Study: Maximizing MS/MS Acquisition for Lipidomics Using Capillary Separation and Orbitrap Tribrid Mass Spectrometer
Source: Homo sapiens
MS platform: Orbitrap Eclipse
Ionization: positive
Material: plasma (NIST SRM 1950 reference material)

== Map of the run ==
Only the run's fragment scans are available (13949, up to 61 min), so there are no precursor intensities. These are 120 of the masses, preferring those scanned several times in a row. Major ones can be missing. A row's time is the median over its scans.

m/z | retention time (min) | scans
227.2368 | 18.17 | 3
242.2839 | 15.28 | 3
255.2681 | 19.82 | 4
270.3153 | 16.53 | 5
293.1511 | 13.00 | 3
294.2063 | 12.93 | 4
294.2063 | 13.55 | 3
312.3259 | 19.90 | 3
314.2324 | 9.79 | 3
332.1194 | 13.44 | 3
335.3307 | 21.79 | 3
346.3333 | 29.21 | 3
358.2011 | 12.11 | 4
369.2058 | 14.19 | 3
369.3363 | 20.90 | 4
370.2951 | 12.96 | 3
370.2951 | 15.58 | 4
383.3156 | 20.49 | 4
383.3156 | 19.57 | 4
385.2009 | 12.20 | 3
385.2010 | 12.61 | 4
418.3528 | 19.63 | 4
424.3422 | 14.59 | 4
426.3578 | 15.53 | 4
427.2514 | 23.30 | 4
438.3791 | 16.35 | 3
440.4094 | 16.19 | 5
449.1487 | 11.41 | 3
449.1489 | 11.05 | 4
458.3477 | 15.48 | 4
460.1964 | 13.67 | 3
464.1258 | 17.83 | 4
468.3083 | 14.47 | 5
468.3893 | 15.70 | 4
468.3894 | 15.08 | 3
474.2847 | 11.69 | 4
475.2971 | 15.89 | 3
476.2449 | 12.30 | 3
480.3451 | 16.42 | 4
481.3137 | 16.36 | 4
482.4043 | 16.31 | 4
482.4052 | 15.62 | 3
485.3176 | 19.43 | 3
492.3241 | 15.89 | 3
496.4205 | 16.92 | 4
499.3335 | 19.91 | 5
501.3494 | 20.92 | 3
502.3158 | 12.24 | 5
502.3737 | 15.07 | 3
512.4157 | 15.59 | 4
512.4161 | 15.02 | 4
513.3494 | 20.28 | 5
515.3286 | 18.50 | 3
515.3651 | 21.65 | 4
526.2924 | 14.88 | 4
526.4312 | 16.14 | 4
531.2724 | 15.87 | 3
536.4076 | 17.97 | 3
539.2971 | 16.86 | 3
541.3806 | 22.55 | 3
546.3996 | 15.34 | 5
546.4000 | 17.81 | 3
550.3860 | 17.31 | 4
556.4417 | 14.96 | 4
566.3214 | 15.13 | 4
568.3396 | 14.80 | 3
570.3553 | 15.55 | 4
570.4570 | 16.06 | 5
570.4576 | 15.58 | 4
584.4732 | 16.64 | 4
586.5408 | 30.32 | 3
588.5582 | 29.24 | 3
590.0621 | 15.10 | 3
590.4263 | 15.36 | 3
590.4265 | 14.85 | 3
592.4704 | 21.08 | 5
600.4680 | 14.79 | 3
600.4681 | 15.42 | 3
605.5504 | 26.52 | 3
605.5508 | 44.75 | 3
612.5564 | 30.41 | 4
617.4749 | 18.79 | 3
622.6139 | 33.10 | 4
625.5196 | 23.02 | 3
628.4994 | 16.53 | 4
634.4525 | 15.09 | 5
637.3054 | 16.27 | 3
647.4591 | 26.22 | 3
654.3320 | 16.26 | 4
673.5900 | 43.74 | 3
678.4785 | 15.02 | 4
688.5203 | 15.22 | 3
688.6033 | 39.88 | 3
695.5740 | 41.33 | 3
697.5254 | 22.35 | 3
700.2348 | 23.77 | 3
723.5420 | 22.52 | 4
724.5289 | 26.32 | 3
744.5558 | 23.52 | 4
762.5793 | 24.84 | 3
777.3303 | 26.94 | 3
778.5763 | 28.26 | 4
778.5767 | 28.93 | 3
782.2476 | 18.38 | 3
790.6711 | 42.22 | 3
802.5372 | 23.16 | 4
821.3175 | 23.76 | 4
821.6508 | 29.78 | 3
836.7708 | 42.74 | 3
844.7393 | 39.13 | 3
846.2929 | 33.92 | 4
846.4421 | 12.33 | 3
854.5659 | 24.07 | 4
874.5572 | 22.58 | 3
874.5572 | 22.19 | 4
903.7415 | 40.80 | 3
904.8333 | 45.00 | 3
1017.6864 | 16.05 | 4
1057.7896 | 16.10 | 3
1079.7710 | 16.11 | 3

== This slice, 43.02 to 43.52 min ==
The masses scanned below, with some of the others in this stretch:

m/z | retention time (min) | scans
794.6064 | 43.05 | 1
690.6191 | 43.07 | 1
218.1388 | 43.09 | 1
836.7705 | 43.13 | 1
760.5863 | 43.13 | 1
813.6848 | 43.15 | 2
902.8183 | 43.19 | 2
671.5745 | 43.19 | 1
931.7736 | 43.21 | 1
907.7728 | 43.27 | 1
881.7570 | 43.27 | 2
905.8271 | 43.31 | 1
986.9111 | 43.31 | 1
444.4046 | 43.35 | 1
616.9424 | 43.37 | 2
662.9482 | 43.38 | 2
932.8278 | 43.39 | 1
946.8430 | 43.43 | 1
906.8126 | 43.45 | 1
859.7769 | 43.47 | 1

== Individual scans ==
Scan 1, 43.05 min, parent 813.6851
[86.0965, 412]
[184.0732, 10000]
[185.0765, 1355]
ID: Fragments: 184.0732 C5H15NO4P+, 86.0965 C5H12N+. SM 42:2;O2, C47H93N2O6P, [M+H]+; sphingomyelin by its class-specific fragments.

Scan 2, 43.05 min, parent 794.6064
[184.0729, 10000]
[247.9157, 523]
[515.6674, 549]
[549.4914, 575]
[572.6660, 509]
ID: ether phosphatidylcholine; PC O-38:5; C46H84NO7P; [M+H]+.

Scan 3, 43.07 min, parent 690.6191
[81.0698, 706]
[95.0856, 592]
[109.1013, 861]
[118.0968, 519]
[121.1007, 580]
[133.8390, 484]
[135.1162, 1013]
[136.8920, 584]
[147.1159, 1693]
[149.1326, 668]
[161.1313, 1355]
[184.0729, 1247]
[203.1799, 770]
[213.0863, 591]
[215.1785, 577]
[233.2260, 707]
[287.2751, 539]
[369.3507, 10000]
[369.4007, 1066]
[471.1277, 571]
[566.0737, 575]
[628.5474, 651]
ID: Fragments: 369.3507 C27H45+, 147.1159 C11H15+. CE 20:4, C47H76O2, [M+NH4]+; cholesteryl ester by its class-specific fragments.

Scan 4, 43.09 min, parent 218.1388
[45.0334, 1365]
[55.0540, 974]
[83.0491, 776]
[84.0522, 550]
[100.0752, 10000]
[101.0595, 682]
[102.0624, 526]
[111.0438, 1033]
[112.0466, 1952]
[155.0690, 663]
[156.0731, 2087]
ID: Assigned product ions: 111.0438 C6H7O2+, 101.0595 C5H9O2+, 100.0752 C5H10NO+, 83.0491 C5H7O+, 55.0540 C4H7+, 45.0334 C2H5O+. The ion is C10H20NO4+.

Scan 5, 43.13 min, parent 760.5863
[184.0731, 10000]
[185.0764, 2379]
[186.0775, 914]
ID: [M+H]+ of PC 34:1, C42H82NO8P (rule-based lipid annotation).

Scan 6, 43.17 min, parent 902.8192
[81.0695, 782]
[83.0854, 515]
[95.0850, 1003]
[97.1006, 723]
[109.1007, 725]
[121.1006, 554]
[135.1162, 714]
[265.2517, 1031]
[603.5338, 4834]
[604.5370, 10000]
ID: Fragments: 603.5338 C39H71O4+, 265.2517 C18H33O+, 95.0850 C7H11+. Level 3: TG 54:3 | C57H104O6 | [M+NH4]+.

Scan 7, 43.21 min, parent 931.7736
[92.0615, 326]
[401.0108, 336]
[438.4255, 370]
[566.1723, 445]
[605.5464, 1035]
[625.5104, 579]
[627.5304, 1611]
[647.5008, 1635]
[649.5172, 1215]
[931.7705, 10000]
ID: Fragments: 647.5008 C41H68NaO4+, 627.5304 C39H72NaO4+, 605.5464 C37H74NaO4+. Likely formula C59H104O6 ([M+Na]+, ion C59H104NaO6+). Likely class: Glycerolipids.

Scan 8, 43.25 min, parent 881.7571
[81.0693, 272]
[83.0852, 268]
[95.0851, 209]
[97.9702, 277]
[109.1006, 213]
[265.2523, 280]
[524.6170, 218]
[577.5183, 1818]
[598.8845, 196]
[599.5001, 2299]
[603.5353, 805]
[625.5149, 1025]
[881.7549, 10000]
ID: Assigned ions: 625.5149 C39H70NaO4+, 577.5183 C37H69O4+, 265.2523 C18H33O+, 81.0693 C6H9+. Likely formula C55H102O6 ([M+Na]+, ion C55H102NaO6+). Likely class: Glycerolipids.

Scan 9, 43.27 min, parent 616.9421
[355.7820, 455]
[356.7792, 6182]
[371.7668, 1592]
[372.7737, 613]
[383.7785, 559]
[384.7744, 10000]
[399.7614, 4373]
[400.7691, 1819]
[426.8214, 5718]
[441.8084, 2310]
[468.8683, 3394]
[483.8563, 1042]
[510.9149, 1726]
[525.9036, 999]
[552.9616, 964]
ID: Likely inorganic or metal-containing ion.

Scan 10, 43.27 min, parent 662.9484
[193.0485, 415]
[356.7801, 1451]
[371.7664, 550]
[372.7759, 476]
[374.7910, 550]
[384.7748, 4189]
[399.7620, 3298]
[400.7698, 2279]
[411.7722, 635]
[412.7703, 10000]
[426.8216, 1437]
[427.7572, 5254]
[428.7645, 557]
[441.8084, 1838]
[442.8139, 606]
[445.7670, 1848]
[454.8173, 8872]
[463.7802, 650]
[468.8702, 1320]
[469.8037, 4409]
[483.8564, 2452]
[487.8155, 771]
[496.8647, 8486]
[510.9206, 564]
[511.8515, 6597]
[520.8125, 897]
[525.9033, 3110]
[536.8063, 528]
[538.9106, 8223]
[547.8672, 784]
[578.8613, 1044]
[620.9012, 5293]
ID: Likely inorganic or metal-containing ion.

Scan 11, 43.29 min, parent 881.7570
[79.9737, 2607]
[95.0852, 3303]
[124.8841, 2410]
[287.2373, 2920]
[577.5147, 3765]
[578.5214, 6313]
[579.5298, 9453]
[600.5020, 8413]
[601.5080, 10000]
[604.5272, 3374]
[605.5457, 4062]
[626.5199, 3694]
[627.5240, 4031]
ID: The ion is C55H102NaO6+. A better scan would help confirm this.

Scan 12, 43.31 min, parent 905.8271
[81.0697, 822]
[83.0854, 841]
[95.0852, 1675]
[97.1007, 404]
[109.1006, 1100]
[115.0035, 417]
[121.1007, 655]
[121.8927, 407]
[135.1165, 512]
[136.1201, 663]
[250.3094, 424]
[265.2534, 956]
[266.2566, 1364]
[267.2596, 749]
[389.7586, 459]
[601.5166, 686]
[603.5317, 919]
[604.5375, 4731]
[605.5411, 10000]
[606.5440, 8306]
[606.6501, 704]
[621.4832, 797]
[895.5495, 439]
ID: Low-mass fragments fit 121.1007 C9H13+, 109.1006 C8H13+, 95.0852 C7H11+, 83.0854 C6H11+, 81.0697 C6H9+.

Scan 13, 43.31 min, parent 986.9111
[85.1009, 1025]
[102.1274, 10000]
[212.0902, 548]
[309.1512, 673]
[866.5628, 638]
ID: Peaks explained: 212.0902 C10H14NO4+, 85.1009 C6H13+. Ion formula probably C63H120NO6+. Likely class: Glycerolipids.

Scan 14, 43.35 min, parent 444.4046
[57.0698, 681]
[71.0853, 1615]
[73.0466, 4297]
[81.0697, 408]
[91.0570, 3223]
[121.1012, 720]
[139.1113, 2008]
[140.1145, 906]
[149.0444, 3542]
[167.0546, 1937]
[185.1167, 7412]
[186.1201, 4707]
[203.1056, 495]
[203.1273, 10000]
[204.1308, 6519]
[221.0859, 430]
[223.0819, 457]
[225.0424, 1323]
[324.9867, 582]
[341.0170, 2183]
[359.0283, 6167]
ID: Assigned ions: 203.1273 C10H19O4+, 185.1167 C10H17O3+, 139.1113 C9H15O+. Likely formula C26H50O4 ([M+NH4]+, ion C26H54NO4+). Much of the strong signal is not assigned to this ion.

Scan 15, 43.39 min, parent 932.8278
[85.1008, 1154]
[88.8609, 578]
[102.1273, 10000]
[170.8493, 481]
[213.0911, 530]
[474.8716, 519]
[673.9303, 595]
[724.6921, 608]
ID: Low-mass fragments fit 102.1273 C6H16N+, 85.1008 C6H13+.

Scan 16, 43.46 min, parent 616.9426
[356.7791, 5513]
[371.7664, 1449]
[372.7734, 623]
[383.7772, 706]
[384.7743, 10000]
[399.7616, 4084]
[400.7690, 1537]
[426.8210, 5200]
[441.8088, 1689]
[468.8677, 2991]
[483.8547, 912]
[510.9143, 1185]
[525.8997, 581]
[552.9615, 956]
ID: Likely inorganic or metal-containing ion.

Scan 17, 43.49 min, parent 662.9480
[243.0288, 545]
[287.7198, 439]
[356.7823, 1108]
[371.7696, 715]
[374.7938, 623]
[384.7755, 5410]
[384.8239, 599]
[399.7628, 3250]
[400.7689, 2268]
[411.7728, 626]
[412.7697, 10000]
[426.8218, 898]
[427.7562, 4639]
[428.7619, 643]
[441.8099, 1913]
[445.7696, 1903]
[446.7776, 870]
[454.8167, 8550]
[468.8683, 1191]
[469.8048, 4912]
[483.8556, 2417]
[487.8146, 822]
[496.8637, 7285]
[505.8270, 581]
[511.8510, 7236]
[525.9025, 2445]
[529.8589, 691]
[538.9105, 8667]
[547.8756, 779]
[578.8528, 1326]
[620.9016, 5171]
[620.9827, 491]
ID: Likely inorganic or metal-containing ion.

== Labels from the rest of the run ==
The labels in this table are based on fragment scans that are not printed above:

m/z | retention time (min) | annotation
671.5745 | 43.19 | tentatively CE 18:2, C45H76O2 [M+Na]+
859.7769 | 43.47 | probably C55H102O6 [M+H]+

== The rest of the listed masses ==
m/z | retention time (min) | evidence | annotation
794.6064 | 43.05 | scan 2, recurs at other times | PC O-38:5, C46H84NO7P [M+H]+ (perhaps background, or a peak's tail)
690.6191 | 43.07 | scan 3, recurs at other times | CE 20:4, C47H76O2 [M+NH4]+ (perhaps background, or a peak's tail)
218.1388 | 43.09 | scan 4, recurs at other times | C10H20NO4+ (perhaps background, or a peak's tail)
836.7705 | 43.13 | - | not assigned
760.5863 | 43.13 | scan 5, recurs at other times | PC 34:1, C42H82NO8P [M+H]+ (perhaps background, or a peak's tail)
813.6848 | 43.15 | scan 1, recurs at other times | SM 42:2;O2, C47H93N2O6P [M+H]+ (perhaps background, or a peak's tail)
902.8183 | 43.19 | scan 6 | TG 54:3, C57H104O6 [M+NH4]+
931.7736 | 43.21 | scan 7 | probably C59H104O6 [M+Na]+
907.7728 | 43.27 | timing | probably [M+Na]+ of the molecule that gives 902.8183 (TG 54:3)
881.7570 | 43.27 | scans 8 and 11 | probably C55H102O6 [M+Na]+
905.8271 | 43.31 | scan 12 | not assigned
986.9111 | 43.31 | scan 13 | tentatively C63H120NO6+
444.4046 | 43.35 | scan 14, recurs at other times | probably C26H50O4 [M+NH4]+ (the spectrum may be mixed) (perhaps background, or a peak's tail)
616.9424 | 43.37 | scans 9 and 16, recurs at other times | probably an inorganic or metal-containing ion (perhaps background, or a peak's tail)
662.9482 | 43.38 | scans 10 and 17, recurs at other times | probably an inorganic or metal-containing ion (perhaps background, or a peak's tail)
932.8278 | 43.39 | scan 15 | not assigned
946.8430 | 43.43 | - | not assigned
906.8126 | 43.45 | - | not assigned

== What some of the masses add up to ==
- At 43.19 min, 2 masses probably come from one molecule, TG 54:3 (C57H104O6): 902.8183 [M+NH4]+ and 907.7728 [M+Na]+.